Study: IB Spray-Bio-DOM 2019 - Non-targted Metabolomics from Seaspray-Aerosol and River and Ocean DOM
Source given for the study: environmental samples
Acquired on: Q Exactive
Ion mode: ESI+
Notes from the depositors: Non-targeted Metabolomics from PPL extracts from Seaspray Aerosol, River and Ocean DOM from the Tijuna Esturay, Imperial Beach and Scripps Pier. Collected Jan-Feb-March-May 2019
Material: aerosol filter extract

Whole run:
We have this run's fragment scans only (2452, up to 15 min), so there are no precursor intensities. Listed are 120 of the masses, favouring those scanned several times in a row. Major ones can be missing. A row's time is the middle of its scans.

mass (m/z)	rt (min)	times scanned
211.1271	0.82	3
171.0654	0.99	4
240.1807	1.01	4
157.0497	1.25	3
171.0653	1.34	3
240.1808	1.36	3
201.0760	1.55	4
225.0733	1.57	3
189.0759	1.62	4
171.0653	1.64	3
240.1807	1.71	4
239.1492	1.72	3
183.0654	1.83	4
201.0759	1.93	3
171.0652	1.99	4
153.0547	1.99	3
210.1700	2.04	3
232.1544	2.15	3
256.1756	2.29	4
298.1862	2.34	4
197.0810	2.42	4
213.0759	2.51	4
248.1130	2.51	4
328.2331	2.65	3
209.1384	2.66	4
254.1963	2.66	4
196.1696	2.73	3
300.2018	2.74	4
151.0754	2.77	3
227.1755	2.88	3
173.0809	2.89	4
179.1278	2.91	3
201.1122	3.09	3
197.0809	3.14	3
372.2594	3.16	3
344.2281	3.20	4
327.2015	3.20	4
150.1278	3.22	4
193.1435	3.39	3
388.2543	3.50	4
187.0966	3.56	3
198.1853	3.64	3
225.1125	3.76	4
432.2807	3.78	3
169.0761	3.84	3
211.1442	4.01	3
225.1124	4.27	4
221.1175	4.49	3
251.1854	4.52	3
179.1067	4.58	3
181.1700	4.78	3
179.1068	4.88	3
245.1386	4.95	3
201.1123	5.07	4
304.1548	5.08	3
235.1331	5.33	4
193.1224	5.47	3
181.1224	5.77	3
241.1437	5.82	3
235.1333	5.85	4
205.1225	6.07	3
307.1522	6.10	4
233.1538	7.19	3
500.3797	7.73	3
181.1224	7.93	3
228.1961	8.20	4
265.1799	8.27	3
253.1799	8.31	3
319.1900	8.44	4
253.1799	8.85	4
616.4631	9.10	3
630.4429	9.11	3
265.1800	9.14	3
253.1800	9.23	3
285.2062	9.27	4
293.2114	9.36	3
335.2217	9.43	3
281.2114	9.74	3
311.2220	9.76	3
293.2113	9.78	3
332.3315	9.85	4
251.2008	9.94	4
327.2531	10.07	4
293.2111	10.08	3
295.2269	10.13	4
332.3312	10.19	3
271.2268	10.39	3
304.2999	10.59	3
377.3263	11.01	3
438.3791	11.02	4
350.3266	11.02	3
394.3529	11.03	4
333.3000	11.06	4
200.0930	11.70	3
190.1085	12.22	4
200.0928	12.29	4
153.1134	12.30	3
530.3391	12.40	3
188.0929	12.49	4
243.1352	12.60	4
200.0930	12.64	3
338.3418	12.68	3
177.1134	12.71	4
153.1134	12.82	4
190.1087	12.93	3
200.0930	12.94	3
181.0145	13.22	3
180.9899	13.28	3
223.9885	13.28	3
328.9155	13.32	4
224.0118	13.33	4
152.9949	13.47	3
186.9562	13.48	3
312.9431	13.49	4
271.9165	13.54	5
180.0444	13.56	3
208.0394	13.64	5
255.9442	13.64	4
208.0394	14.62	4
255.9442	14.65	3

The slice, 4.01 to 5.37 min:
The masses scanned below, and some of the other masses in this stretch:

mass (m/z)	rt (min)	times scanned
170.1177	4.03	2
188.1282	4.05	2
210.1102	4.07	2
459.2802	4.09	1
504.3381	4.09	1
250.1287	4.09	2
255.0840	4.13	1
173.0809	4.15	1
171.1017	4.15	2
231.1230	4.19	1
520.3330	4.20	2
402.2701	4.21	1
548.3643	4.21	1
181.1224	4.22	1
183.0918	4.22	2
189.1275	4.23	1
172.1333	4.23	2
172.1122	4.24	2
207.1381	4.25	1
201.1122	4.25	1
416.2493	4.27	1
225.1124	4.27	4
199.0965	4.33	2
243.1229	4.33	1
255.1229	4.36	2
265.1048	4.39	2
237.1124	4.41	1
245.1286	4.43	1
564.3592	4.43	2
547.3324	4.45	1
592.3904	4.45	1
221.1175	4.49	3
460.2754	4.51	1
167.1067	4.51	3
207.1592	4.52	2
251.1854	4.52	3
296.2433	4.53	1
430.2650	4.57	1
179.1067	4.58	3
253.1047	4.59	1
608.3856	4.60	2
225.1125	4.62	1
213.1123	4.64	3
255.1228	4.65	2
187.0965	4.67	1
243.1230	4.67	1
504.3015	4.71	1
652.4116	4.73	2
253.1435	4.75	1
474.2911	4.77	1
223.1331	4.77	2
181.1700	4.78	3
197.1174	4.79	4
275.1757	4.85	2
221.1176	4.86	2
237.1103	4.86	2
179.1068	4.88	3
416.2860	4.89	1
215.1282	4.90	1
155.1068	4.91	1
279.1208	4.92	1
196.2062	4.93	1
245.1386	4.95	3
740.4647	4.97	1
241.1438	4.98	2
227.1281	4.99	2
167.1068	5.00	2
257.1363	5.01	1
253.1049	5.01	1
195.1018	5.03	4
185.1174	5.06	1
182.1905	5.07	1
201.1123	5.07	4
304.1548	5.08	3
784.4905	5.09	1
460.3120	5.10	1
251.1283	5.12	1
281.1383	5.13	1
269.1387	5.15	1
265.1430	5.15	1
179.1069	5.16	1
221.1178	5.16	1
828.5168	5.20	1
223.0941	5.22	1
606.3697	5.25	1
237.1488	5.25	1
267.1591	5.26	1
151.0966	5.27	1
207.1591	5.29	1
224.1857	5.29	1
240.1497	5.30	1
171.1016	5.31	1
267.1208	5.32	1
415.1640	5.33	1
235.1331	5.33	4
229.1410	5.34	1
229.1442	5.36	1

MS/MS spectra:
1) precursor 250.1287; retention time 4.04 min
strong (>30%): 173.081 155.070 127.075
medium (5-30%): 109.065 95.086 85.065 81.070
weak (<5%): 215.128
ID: Ion C10H20NO6+, likely [M+NH4]+ of C10H16O6; structure open. Estimated probability 0.98.
Ranked candidates for C10H16O6 [M+NH4]+:
- 0.10 4-acetyloxyoctanedioic acid, CC(=O)OC(CCCC(=O)O)CCC(=O)O
- 0.90 not listed
Assigned peaks:
- 173.081 C8H13O4+ (loss of C2H7NO2)
- 155.070 C8H11O3+
- 127.075 C7H11O2+
- 109.065 C7H9O+
- 95.086 C7H11+
- 85.065 C5H9O+
- 81.070 C6H9+

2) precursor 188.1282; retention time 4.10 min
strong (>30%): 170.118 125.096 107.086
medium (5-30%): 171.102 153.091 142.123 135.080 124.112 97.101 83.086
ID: [M+H]+ of C9H17NO3; best candidate, uncertain: 9-amino-9-oxononanoic acid, NC(=O)CCCCCCCC(=O)O. Estimated probability 0.53.
Ranked candidates for C9H17NO3 [M+H]+:
- 0.53 9-amino-9-oxononanoic acid, NC(=O)CCCCCCCC(=O)O
- 0.07 8-amino-7-oxononanoic acid, CC(N)C(=O)CCCCCC(=O)O
- 0.05 8-amino-2-methyl-8-oxooctanoic acid, CC(CCCCCC(N)=O)C(=O)O
- 0.35 not listed
Assigned peaks:
- 171.102 C9H15O3+ (loss of NH3)
- 170.118 C9H16NO2+ (loss of H2O)
- 153.091 C9H13O2+ (loss of H2O + NH3)
- 142.123 C8H16NO+ (loss of CH2O2)
- 125.096 C8H13O+ (loss of CH5NO2)
- 124.112 C8H14N+ (loss of CH2O2 + H2O)
- 107.086 C8H11+
- 97.101 C7H13+ (loss of C2H5NO3)
- 83.086 C6H11+

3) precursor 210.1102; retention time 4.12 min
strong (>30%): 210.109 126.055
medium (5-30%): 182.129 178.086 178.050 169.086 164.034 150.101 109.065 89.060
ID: Appears at about the same time as scan 2, and together they fit one molecule, C9H17NO3, as [M+H]+ there and [M+Na]+ here. That would make the ion C9H17NNaO3+.
Assigned peaks:
- 210.109 C9H17NNaO3+ precursor
- 169.086 C9H13O3+
- 126.055 C6H8NO2+
- 109.065 C7H9O+
- 89.060 C4H9O2+

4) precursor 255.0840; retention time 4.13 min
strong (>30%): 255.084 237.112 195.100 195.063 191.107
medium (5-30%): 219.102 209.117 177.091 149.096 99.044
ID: Elutes with scan 1, and the two masses fit one molecule, C10H16O6, as [M+NH4]+ there and [M+Na]+ here. So this ion is probably C10H16NaO6+.
Assigned peaks:
- 255.084 C10H16NaO6+ precursor
- 195.063 C8H12NaO4+ (loss of C2H4O2)
- 99.044 C5H7O2+

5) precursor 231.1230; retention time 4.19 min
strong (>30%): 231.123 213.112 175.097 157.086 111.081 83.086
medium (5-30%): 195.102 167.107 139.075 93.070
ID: Ion formula C11H19O5+; adduct and structure open. Estimated probability 0.99.
Ranked candidates for C11H18O5 [M+H]+:
- 0.24 8-(oxiran-2-ylmethoxy)-8-oxooctanoic acid, O=C(O)CCCCCCC(=O)OCC1CO1
- 0.03 O=C1CCCCCCC(=O)OC(CO)CO1 (in silico)
- 0.73 not listed
Assigned peaks:
- 231.123 C11H19O5+ precursor
- 213.112 C11H17O4+ (loss of H2O)
- 195.102 C11H15O3+ (loss of 2 H2O)
- 175.097 C8H15O4+ (loss of C3H4O)
- 167.107 C10H15O2+ (loss of CH2O2 + H2O)
- 157.086 C8H13O3+ (loss of C3H6O2)
- 139.075 C8H11O2+ (loss of C3H8O3)
- 111.081 C7H11O+
- 93.070 C7H9+
- 83.086 C6H11+

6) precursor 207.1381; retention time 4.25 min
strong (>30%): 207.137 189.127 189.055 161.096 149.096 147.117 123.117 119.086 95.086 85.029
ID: Ion formula C13H19O2+; adduct and structure open. Estimated probability 0.99.
Assigned peaks:
- 207.137 C13H19O2+ precursor
- 189.127 C13H17O+ (loss of H2O)
- 161.096 C11H13O+ (loss of C2H6O)
- 149.096 C10H13O+ (loss of C3H6O)
- 147.117 C11H15+ (loss of C2H4O2)
- 123.117 C9H15+ (loss of C4H4O2)
- 119.086 C9H11+ (loss of C4H8O2)
- 95.086 C7H11+
- 85.029 C4H5O2+

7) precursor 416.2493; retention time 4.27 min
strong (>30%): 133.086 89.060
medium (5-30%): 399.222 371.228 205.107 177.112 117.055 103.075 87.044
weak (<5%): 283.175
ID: Ion C17H38NO10+, likely [M+NH4]+ of C17H34O10; structure open. Estimated probability 0.93.
Ranked candidates for C17H34O10 [M+NH4]+:
- 0.20 O=COCCOCCOCCOCCOCCOCCOCCOCCO (in silico)
- 0.80 not listed
Assigned peaks:
- 399.222 C17H35O10+ (loss of NH3)
- 371.228 C16H35O9+ (loss of CH3NO)
- 283.175 C12H27O7+
- 205.107 C9H17O5+
- 177.112 C8H17O4+
- 117.055 C5H9O3+
- 103.075 C5H11O2+
- 89.060 C4H9O2+
- 87.044 C4H7O2+

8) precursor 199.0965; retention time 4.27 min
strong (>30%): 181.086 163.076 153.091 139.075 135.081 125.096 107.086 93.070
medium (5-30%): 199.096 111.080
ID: Ion C10H15O4+, likely [M+H]+ of C10H14O4; structure open. Estimated probability 0.84.
Assigned peaks:
- 199.096 C10H15O4+ precursor
- 181.086 C10H13O3+ (loss of H2O)
- 163.076 C10H11O2+ (loss of 2 H2O)
- 153.091 C9H13O2+ (loss of CH2O2)
- 139.075 C8H11O2+ (loss of C2H4O2)
- 125.096 C8H13O+ (loss of C2H2O3)
- 111.080 C7H11O+ (loss of C3H4O3)
- 107.086 C8H11+ (loss of C2H4O4)
- 93.070 C7H9+

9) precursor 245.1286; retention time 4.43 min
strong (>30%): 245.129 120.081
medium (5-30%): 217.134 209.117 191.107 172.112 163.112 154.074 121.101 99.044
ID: Ion formula probably C14H17N2O2+. Estimated probability 0.87.
Ranked candidates for C14H16N2O2 [M+H]+:
- 0.25 cyclo(L-Phe-D-Pro), O=C1NC(Cc2ccccc2)C(=O)N2CCCC12
- 0.75 not listed
Assigned peaks:
- 245.129 C14H17N2O2+ precursor
- 217.134 C13H17N2O+ (loss of CO)
- 191.107 C12H15O2+ (loss of C2H2N2)
- 172.112 C12H14N+ (loss of C2H3NO2)
- 163.112 C11H15O+ (loss of C3H2N2O)
- 154.074 C7H10N2O2+•
- 120.081 C8H10N+
- 99.044 C5H7O2+

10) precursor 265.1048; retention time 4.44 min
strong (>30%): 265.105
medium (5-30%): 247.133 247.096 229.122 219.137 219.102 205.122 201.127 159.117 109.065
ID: Ion formula C12H18NaO5+; adduct and structure open. This ion alone may not settle the call. Estimated probability 0.98.
Assigned peaks:
- 265.105 C12H18NaO5+ precursor
- 109.065 C7H9O+

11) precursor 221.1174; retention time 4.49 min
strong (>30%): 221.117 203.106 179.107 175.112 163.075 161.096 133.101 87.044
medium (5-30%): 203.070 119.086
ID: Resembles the [M+H-2H2O]+ spectrum of artemisinin (CC1CCC2C(C)C(=O)OC3OC4(C)CCC1C32OO4, m/z 247.1329); the precursor differs by -C2H2. Ion formula C13H17O3+. The link is tentative.
Assigned peaks:
- 221.117 C13H17O3+ precursor
- 203.106 C13H15O2+ (loss of H2O)
- 179.107 C11H15O2+ (loss of C2H2O)
- 175.112 C12H15O+ (loss of CH2O2)
- 163.075 C10H11O2+ (loss of C3H6O)
- 161.096 C11H13O+ (loss of C2H4O2)
- 119.086 C9H11+

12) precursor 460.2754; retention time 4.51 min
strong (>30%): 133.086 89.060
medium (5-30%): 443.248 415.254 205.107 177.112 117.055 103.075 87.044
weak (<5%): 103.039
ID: Ion C19H42NO11+, likely [M+NH4]+ of C19H38O11; structure open. Estimated probability 0.94. Likely class: Carboxylic acids and derivatives.
Ranked candidates for C19H38O11 [M+NH4]+:
- 0.18 O=COCCOCCOCCOCCOCCOCCOCCOCCOCCO (in silico)
- 0.12 O=C(O)CCOCCOCCOCCOCCOCCOCCOCCOCCO
- 0.70 not listed
Assigned peaks:
- 443.248 C19H39O11+ (loss of NH3)
- 415.254 C18H39O10+ (loss of CH3NO)
- 205.107 C9H17O5+
- 177.112 C8H17O4+
- 117.055 C5H9O3+
- 103.075 C5H11O2+
- 103.039 C4H7O3+
- 89.060 C4H9O2+
- 87.044 C4H7O2+

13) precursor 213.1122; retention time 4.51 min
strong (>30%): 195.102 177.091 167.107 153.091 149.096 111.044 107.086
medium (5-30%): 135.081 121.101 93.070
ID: Ion formula C11H17O4+; adduct and structure open. Estimated probability 1.00.
Assigned peaks:
- 195.102 C11H15O3+ (loss of H2O)
- 177.091 C11H13O2+ (loss of 2 H2O)
- 167.107 C10H15O2+ (loss of CH2O2)
- 153.091 C9H13O2+ (loss of C2H4O2)
- 149.096 C10H13O+ (loss of CH2O2 + H2O)
- 111.044 C6H7O2+
- 107.086 C8H11+
- 93.070 C7H9+

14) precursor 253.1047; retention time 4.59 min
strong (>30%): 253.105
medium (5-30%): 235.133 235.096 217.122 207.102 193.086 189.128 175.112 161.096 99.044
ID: Ion C11H18NaO5+, likely [M+Na]+ of C11H18O5; structure open. This scan alone may not settle the call. Estimated probability 0.77.
Assigned peaks:
- 253.105 C11H18NaO5+ precursor
- 193.086 C11H13O3+
- 161.096 C11H13O+
- 99.044 C5H7O2+

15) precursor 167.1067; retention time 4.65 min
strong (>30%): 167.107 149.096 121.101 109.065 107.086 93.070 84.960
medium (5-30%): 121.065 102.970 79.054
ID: Ion formula C10H15O2+; adduct and structure open. Estimated probability 1.00.
Assigned peaks:
- 167.107 C10H15O2+ precursor
- 149.096 C10H13O+ (loss of H2O)
- 121.065 C8H9O+ (loss of C2H6O)
- 109.065 C7H9O+ (loss of C3H6O)
- 107.086 C8H11+ (loss of C2H4O2)
- 93.070 C7H9+ (loss of C3H6O2)
- 79.054 C6H7+ (loss of C4H8O2)

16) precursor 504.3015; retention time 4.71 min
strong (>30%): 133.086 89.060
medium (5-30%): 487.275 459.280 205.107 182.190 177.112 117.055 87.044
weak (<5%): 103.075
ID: Ion C21H46NO12+, likely [M+NH4]+ of C21H42O12; structure open. Estimated probability 0.97.
Ranked candidates for C21H42O12 [M+NH4]+:
- 0.15 O=C(O)CCOCCOCCOCCOCCOCCOCCOCCOCCOCCO
- 0.07 COC(=O)COCCOCCOCCOCCOCCOCCOCCOCCOCCO
- 0.78 not listed
Assigned peaks:
- 487.275 C21H43O12+ (loss of NH3)
- 459.280 C20H43O11+ (loss of CH3NO)
- 205.107 C9H17O5+
- 182.190 C12H24N+
- 177.112 C8H17O4+
- 117.055 C5H9O3+
- 103.075 C5H11O2+
- 89.060 C4H9O2+
- 87.044 C4H7O2+

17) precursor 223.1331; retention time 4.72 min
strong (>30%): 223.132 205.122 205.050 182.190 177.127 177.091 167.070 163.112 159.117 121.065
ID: Ion formula C13H19O3+; adduct and structure open. Estimated probability 1.00.
Assigned peaks:
- 223.132 C13H19O3+ precursor
- 205.122 C13H17O2+ (loss of H2O)
- 177.127 C12H17O+ (loss of CH2O2)
- 177.091 C11H13O2+ (loss of C2H6O)
- 167.070 C9H11O3+ (loss of C4H8)
- 163.112 C11H15O+ (loss of C2H4O2)
- 159.117 C12H15+ (loss of CH2O2 + H2O)
- 121.065 C8H9O+

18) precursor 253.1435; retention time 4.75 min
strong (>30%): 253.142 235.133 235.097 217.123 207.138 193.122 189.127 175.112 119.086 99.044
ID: Level 3: related to the [M+H-H2O]+ ion of artemisinin, CC1CCC2C(C)C(=O)OC3OC4(C)CCC1C32OO4, with -C (-12.0000 Da). Ion formula C14H21O4+. Treat the relationship as a lead only.
Assigned peaks:
- 253.142 C14H21O4+ precursor
- 235.133 C14H19O3+ (loss of H2O)
- 217.123 C14H17O2+ (loss of 2 H2O)
- 207.138 C13H19O2+ (loss of CH2O2)
- 193.122 C12H17O2+ (loss of C2H4O2)
- 189.127 C13H17O+ (loss of CH2O2 + H2O)
- 175.112 C12H15O+ (loss of C2H6O3)
- 119.086 C9H11+
- 99.044 C5H7O2+

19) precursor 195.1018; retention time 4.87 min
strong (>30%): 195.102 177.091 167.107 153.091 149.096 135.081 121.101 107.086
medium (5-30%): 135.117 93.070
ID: Ion formula C11H15O3+; adduct and structure open. Estimated probability 1.00.
Assigned peaks:
- 195.102 C11H15O3+ precursor
- 177.091 C11H13O2+ (loss of H2O)
- 167.107 C10H15O2+ (loss of CO)
- 153.091 C9H13O2+ (loss of C2H2O)
- 149.096 C10H13O+ (loss of CH2O2)
- 107.086 C8H11+ (loss of C3H4O3)
- 93.070 C7H9+

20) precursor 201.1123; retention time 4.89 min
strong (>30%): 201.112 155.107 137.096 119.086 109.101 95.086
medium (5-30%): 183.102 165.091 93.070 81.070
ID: Ion formula C10H17O4+; adduct and structure open. Estimated probability 1.00.
Assigned peaks:
- 201.112 C10H17O4+ precursor
- 183.102 C10H15O3+ (loss of H2O)
- 165.091 C10H13O2+ (loss of 2 H2O)
- 155.107 C9H15O2+ (loss of CH2O2)
- 137.096 C9H13O+ (loss of CH2O2 + H2O)
- 119.086 C9H11+
- 109.101 C8H13+ (loss of C2H4O4)
- 95.086 C7H11+
- 93.070 C7H9+
- 81.070 C6H9+

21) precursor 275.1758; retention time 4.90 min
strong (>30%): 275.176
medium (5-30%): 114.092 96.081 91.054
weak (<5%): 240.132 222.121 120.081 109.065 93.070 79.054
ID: Ion C16H23N2O2+, likely [M+H]+ of C16H22N2O2; structure open. Estimated probability 0.91.
Assigned peaks:
- 275.176 C16H23N2O2+ precursor
- 120.081 C8H10N+
- 114.092 C6H12NO+
- 109.065 C7H9O+
- 96.081 C6H10N+
- 93.070 C7H9+
- 91.054 C7H7+
- 79.054 C6H7+

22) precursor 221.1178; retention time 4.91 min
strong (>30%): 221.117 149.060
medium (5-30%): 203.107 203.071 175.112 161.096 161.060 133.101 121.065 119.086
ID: Ion formula C13H17O3+; adduct and structure open. Estimated probability 1.00.
Assigned peaks:
- 221.117 C13H17O3+ precursor
- 203.107 C13H15O2+ (loss of H2O)
- 175.112 C12H15O+ (loss of CH2O2)
- 161.096 C11H13O+ (loss of C2H4O2)
- 161.060 C10H9O2+ (loss of C3H8O)
- 149.060 C9H9O2+ (loss of C4H8O)
- 121.065 C8H9O+
- 119.086 C9H11+

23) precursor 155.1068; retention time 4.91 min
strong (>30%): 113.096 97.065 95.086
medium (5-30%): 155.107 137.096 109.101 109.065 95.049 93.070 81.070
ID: Ion formula C9H15O2+; adduct and structure open. Possibly formed in the source. Estimated probability 1.00.
Assigned peaks:
- 155.107 C9H15O2+ precursor
- 137.096 C9H13O+ (loss of H2O)
- 113.096 C7H13O+ (loss of C2H2O)
- 109.101 C8H13+ (loss of CH2O2)
- 109.065 C7H9O+ (loss of C2H6O)
- 97.065 C6H9O+ (loss of C3H6O)
- 95.086 C7H11+ (loss of C2H4O2)
- 95.049 C6H7O+ (loss of C3H8O)
- 93.070 C7H9+ (loss of C2H6O2)
- 81.070 C6H9+ (loss of C3H6O2)

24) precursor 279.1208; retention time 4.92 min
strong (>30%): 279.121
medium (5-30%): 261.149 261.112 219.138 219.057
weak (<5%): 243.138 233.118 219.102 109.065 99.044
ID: Ion formula C13H20NaO5+; adduct and structure open. This ion alone may not settle the call. Estimated probability 0.94.
Assigned peaks:
- 279.121 C13H20NaO5+ precursor
- 219.102 C13H15O3+
- 109.065 C7H9O+
- 99.044 C5H7O2+

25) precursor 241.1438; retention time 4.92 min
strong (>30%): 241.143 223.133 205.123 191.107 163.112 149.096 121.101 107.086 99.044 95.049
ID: Ion formula C13H21O4+; adduct and structure open. Possibly formed in the source. Estimated probability 0.99.
Assigned peaks:
- 241.143 C13H21O4+ precursor
- 223.133 C13H19O3+ (loss of H2O)
- 205.123 C13H17O2+ (loss of 2 H2O)
- 191.107 C12H15O2+
- 163.112 C11H15O+ (loss of C2H6O3)
- 149.096 C10H13O+ (loss of C3H8O3)
- 107.086 C8H11+
- 99.044 C5H7O2+
- 95.049 C6H7O+

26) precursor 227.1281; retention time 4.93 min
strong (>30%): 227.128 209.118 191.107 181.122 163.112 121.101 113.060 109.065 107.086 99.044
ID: The ion is best explained as C12H19O4+.
Assigned peaks:
- 227.128 C12H19O4+ precursor
- 209.118 C12H17O3+ (loss of H2O)
- 191.107 C12H15O2+ (loss of 2 H2O)
- 181.122 C11H17O2+ (loss of CH2O2)
- 163.112 C11H15O+ (loss of CH2O2 + H2O)
- 113.060 C6H9O2+
- 109.065 C7H9O+
- 107.086 C8H11+
- 99.044 C5H7O2+

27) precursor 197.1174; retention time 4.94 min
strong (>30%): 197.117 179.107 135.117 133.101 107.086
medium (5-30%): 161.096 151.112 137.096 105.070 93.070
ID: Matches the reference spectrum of Loliolide. Formula C11H16O3, ion [M+H]+, structure CC1(C)CC(O)CC2(C)OC(=O)C=C12.
Assigned peaks:
- 197.117 C11H17O3+ precursor
- 179.107 C11H15O2+ (loss of H2O)
- 161.096 C11H13O+ (loss of 2 H2O)
- 151.112 C10H15O+ (loss of CH2O2)
- 137.096 C9H13O+ (loss of C2H4O2)
- 135.117 C10H15+ (loss of CH2O3)
- 107.086 C8H11+ (loss of C3H6O3)
- 105.070 C8H9+ (loss of C3H8O3)
- 93.070 C7H9+

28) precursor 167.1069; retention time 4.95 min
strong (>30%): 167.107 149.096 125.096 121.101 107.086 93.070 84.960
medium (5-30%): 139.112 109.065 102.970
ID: Ion formula C10H15O2+; adduct and structure open. Estimated probability 1.00.
Assigned peaks:
- 167.107 C10H15O2+ precursor
- 149.096 C10H13O+ (loss of H2O)
- 139.112 C9H15O+ (loss of CO)
- 125.096 C8H13O+ (loss of C2H2O)
- 109.065 C7H9O+ (loss of C3H6O)
- 107.086 C8H11+ (loss of C2H4O2)
- 93.070 C7H9+ (loss of C3H6O2)

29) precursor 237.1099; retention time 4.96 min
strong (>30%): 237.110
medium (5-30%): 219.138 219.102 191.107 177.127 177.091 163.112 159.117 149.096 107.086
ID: Ion formula probably C11H18NaO4+. Estimated probability 0.55.
Assigned peaks:
- 237.110 C11H18NaO4+ precursor
- 177.091 C11H13O2+
- 163.112 C11H15O+
- 149.096 C10H13O+
- 107.086 C8H11+

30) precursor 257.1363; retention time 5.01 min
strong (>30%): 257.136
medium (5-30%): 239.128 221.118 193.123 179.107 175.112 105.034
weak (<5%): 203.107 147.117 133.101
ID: Ion formula probably C11H22NaO5+. This ion alone may not settle the call. Estimated probability 0.54.
Assigned peaks:
- 257.136 C11H22NaO5+ precursor
- 179.107 C11H15O2+
- 105.034 C7H5O+

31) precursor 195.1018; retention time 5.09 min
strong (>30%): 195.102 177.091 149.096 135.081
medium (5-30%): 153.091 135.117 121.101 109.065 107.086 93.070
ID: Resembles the [M+H]+ spectrum of Terrecyclic Acid (C=C1C(=O)CC2C3CCC(C(=O)O)C12CC3(C)C, m/z 249.1485); the precursor differs by -C4H6. Ion C11H15O3+, neutral C11H14O3. The formula is firmer than the structure.
Assigned peaks:
- 195.102 C11H15O3+ precursor
- 177.091 C11H13O2+ (loss of H2O)
- 153.091 C9H13O2+ (loss of C2H2O)
- 149.096 C10H13O+ (loss of CH2O2)
- 109.065 C7H9O+ (loss of C4H6O2)
- 107.086 C8H11+ (loss of C3H4O3)
- 93.070 C7H9+

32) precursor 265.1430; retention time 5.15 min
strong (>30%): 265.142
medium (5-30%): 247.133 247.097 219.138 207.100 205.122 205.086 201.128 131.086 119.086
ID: Neutral losses: H2O to 247.133, CH2O2 to 219.138, C2H4O2 to 205.122, CH2O2 + H2O to 201.128. Low-mass fragments fit 131.086 C10H11+, 119.086 C9H11+.

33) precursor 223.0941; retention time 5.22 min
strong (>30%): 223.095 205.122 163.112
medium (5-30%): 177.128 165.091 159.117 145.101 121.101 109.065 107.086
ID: Ion C10H16NaO4+, likely [M+Na]+ of C10H16O4; structure open. Estimated probability 0.75.
Assigned peaks:
- 223.095 C10H16NaO4+ precursor
- 165.091 C10H13O2+
- 109.065 C7H9O+
- 107.086 C8H11+

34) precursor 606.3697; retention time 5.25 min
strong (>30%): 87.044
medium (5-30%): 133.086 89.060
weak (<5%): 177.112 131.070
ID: Ion C26H56NO14+, likely [M+NH4]+ of C26H52O14; structure open. Estimated probability 1.00. Likely class: Carboxylic acids and derivatives.
Ranked candidates for C26H52O14 [M+NH4]+:
- 0.23 CC(=O)OCCOCCOCCOCCOCCOCCOCCOCCOCCOCCOCCOCCO (in silico)
- 0.77 not listed
Assigned peaks:
- 177.112 C8H17O4+
- 131.070 C6H11O3+
- 89.060 C4H9O2+
- 87.044 C4H7O2+

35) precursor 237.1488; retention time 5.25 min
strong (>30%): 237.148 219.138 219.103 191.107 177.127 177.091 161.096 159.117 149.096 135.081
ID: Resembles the [M+H-2H2O]+ spectrum of Dihydroartemisinin (CC1CCC2C(C)C(O)OC3OC4(C)CCC1C32OO4, m/z 249.1485); the precursor differs by -C. That gives C14H21O3+. The link is tentative.
Assigned peaks:
- 237.148 C14H21O3+ precursor
- 219.138 C14H19O2+ (loss of H2O)
- 191.107 C12H15O2+ (loss of C2H6O)
- 177.127 C12H17O+ (loss of C2H4O2)
- 161.096 C11H13O+ (loss of C3H8O2)
- 159.117 C12H15+ (loss of C2H6O3)
- 149.096 C10H13O+ (loss of C4H8O2)

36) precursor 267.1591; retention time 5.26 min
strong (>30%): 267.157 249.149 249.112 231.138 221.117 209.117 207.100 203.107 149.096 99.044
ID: Ion C15H23O4+, likely [M+H]+ of C15H22O4; structure open. Estimated probability 0.76.
Ranked candidates for C15H22O4 [M+H]+:
- 0.10 CC1=COC2OC3(C)CCC4C(C)CCC1C24OO3
- 0.03 Deoxyartemisinin, CC1CCC2C(C)C(=O)OC3OC4(C)CCC1C32O4
- 0.87 not listed
Assigned peaks:
- 267.157 C15H23O4+ precursor
- 249.149 C15H21O3+ (loss of H2O)
- 231.138 C15H19O2+ (loss of 2 H2O)
- 221.117 C13H17O3+ (loss of C2H6O)
- 209.117 C12H17O3+ (loss of C3H6O)
- 203.107 C13H15O2+
- 149.096 C10H13O+
- 99.044 C5H7O2+

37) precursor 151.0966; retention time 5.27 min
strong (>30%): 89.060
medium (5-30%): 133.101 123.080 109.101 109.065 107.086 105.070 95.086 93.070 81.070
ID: Ion formula C6H15O4+; adduct and structure open. Possibly formed in the source. Estimated probability 1.00.
Assigned peaks:
- 89.060 C4H9O2+ (loss of C2H6O2)

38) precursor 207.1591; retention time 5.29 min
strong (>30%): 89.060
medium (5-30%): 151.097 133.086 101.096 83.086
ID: Ion formula C10H23O4+; adduct and structure open. Estimated probability 1.00.
Assigned peaks:
- 151.097 C6H15O4+ (loss of C4H8)
- 101.096 C6H13O+
- 89.060 C4H9O2+
- 83.086 C6H11+

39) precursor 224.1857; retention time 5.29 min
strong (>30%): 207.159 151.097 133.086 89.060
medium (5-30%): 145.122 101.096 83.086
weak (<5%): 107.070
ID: C10H22O4, seen as [M+NH4]+; assigned to Triethylene glycol monobutyl ether, CCCCOCCOCCOCCO. Estimated probability 0.96.
Ranked candidates for C10H22O4 [M+NH4]+:
- 0.96 Triethylene glycol monobutyl ether, CCCCOCCOCCOCCO
- 0.04 not listed
Assigned peaks:
- 207.159 C10H23O4+ (loss of NH3)
- 151.097 C6H15O4+ (*OCCOCCOCCO)
- 145.122 C8H17O2+ (*CCOCCOCCCC)
- 107.070 C4H11O3+ (*OCCOCCO)
- 101.096 C6H13O+ (*CCOCCCC)
- 89.060 C4H9O2+ (*CCOCCO)
- 83.086 C6H11+

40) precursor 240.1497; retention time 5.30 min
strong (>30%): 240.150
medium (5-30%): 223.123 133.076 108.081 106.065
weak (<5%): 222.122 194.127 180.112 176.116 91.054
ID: [M+H]+ of C15H17N3, probably Ditolylguanidine, Cc1ccccc1N=C(N)Nc1ccccc1C. Estimated probability 0.88.
Ranked candidates for C15H17N3 [M+H]+:
- 0.88 Ditolylguanidine, Cc1ccccc1N=C(N)Nc1ccccc1C
- 0.12 not listed
Assigned peaks:
- 240.150 C15H18N3+ precursor
- 223.123 C15H15N2+ (loss of NH3)
- 133.076 C8H9N2+ (*C(N)=Nc1ccccc1C)
- 108.081 C7H10N+ (*Nc1ccccc1C)
- 106.065 C7H8N+ (*Nc1ccccc1C)
- 91.054 C7H7+ (*c1ccccc1C)

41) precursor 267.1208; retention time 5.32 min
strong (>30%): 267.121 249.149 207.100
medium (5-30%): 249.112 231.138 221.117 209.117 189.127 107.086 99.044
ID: Ion formula C12H20NaO5+; adduct and structure open. This ion alone may not settle the call. Estimated probability 0.93.
Assigned peaks:
- 267.121 C12H20NaO5+ precursor
- 209.117 C12H17O3+
- 207.100 C10H16NaO3+ (loss of C2H4O2)
- 107.086 C8H11+
- 99.044 C5H7O2+

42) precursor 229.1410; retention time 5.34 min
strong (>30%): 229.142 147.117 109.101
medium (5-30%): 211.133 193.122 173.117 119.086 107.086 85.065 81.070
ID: Appears at about the same time as scan 39, and the two masses fit one molecule, C10H22O4, as [M+NH4]+ there and [M+Na]+ here. That would make the ion C10H22NaO4+.
Assigned peaks:
- 229.142 C10H22NaO4+ precursor
- 173.117 C9H17O3+
- 119.086 C9H11+
- 109.101 C8H13+
- 107.086 C8H11+
- 85.065 C5H9O+
- 81.070 C6H9+

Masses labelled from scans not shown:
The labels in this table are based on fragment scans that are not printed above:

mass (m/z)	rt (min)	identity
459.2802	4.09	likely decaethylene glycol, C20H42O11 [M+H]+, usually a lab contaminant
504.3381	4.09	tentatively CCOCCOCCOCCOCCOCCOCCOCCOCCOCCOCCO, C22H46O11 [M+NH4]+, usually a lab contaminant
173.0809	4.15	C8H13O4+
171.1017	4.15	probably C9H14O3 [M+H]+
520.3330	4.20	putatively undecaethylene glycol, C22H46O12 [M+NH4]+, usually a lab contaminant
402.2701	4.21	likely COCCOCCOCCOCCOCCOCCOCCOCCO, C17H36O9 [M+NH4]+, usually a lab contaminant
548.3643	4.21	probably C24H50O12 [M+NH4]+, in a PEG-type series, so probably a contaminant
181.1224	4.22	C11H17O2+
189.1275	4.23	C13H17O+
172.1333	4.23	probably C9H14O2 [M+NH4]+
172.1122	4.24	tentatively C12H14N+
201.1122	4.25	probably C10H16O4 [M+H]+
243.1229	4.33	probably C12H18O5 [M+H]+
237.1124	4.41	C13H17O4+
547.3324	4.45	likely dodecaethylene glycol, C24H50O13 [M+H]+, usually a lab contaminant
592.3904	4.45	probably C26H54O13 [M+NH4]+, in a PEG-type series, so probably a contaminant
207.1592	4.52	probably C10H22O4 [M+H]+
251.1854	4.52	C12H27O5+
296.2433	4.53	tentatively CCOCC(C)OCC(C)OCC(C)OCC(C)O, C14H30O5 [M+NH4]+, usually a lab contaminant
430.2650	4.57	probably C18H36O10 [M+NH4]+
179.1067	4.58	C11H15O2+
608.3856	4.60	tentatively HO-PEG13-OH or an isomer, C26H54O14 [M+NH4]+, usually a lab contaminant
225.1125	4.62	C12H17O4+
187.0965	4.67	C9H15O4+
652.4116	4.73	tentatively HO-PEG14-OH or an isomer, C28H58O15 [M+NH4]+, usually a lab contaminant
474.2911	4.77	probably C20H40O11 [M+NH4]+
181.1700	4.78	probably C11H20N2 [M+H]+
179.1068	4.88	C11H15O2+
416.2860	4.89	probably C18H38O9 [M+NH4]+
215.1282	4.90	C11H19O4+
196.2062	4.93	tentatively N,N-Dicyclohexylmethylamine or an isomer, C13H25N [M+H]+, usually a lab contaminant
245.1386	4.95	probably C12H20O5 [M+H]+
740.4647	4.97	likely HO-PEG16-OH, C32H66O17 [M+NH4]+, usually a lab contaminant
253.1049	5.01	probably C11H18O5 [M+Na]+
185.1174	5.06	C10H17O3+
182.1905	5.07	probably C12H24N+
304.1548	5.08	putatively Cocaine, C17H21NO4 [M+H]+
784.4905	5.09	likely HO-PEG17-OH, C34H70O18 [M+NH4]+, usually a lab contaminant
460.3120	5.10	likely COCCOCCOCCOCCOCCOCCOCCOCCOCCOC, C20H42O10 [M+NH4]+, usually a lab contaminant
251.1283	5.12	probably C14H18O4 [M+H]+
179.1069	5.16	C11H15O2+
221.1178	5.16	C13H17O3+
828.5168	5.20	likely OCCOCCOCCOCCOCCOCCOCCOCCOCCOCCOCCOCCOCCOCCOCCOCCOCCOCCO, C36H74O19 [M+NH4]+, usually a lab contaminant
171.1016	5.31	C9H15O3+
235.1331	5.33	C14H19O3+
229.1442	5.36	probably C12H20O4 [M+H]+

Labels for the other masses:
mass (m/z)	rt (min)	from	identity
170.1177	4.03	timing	probably [M+H-H2O]+ of the molecule that gives 188.1282 (tentatively 9-amino-9-oxononanoic acid)
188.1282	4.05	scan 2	tentatively 9-amino-9-oxononanoic acid, C9H17NO3 [M+H]+
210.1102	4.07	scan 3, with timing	probably [M+Na]+ of the molecule that gives 188.1282 (tentatively 9-amino-9-oxononanoic acid)
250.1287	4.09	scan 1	probably C10H16O6 [M+NH4]+
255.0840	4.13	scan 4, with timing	probably [M+Na]+ of the molecule that gives 250.1287 (C10H16O6)
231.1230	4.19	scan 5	C11H19O5+
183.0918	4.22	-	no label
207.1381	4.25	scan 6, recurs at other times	C13H19O2+ (perhaps background, or a peak's tail)
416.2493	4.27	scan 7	probably C17H34O10 [M+NH4]+
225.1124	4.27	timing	probably [M+H-H2O]+ of the molecule that gives 243.1229 (C12H18O5)
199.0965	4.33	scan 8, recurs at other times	probably C10H14O4 [M+H]+ (perhaps background, or a peak's tail)
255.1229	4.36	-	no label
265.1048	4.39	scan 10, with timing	probably [M+Na]+ of the molecule that gives 243.1229 (C12H18O5)
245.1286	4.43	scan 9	tentatively C14H17N2O2+
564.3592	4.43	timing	probably [M+NH4]+ of the molecule that gives 547.3324 (likely dodecaethylene glycol), usually a lab contaminant
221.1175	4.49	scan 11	C13H17O3+
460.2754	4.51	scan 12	probably C19H38O11 [M+NH4]+
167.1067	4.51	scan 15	C10H15O2+
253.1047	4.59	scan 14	probably C11H18O5 [M+Na]+
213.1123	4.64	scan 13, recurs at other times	C11H17O4+ (perhaps background, or a peak's tail)
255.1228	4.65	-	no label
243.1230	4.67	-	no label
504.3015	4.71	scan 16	probably C21H42O12 [M+NH4]+
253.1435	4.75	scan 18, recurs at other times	C14H21O4+ (perhaps background, or a peak's tail)
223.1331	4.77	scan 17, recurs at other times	C13H19O3+ (perhaps background, or a peak's tail)
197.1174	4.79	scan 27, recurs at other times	putatively Loliolide, C11H16O3 [M+H]+ (perhaps background, or a peak's tail)
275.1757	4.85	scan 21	probably C16H22N2O2 [M+H]+
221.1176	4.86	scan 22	C13H17O3+
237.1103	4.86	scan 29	tentatively C11H18NaO4+
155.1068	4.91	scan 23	C9H15O2+
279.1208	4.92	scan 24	probably C13H20NaO5+
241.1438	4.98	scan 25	C13H21O4+
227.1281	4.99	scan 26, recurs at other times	C12H19O4+ (perhaps background, or a peak's tail)
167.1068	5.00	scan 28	C10H15O2+
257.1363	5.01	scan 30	tentatively C11H22NaO5+
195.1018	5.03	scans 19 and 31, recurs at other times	probably C11H14O3 [M+H]+ (perhaps background, or a peak's tail)
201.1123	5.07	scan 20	C10H17O4+
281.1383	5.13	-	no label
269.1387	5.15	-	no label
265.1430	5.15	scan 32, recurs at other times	no label (perhaps background, or a peak's tail)
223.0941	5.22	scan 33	probably C10H16O4 [M+Na]+
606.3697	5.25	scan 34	probably C26H52O14 [M+NH4]+
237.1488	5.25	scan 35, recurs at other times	C14H21O3+ (perhaps background, or a peak's tail)
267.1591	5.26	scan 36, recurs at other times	probably C15H22O4 [M+H]+ (perhaps background, or a peak's tail)
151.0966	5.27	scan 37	C6H15O4+
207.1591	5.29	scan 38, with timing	probably [M+H]+ of the molecule that gives 224.1857 (Triethylene glycol monobutyl ether), usually a lab contaminant
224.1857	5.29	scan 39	Triethylene glycol monobutyl ether, C10H22O4 [M+NH4]+, usually a lab contaminant
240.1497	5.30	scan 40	likely Ditolylguanidine, C15H17N3 [M+H]+, usually a lab contaminant
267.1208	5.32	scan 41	probably C12H20NaO5+
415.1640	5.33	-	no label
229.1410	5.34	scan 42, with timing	probably [M+Na]+ of the molecule that gives 224.1857 (Triethylene glycol monobutyl ether), usually a lab contaminant

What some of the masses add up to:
- At 4.05 min, 3 masses probably come from one molecule, tentatively 9-amino-9-oxononanoic acid (C9H17NO3): 188.1282 [M+H]+, 210.1102 [M+Na]+ and 170.1177 [M+H-H2O]+.
- At 4.09 min, 2 masses probably come from one molecule, C10H16O6: 250.1287 [M+NH4]+ and 255.0840 [M+Na]+.
- At 4.33 min, 3 masses probably come from one molecule, C12H18O5: 243.1229 [M+H]+, 265.1048 [M+Na]+ and 225.1124 [M+H-H2O]+.
- At 4.45 min, 2 masses probably come from one molecule, likely dodecaethylene glycol (C24H50O13), usually a lab contaminant: 547.3324 [M+H]+ and 564.3592 [M+NH4]+.
- At 5.29 min, 3 masses probably come from one molecule, Triethylene glycol monobutyl ether (C10H22O4), usually a lab contaminant: 224.1857 [M+NH4]+, 207.1591 [M+H]+ and 229.1410 [M+Na]+.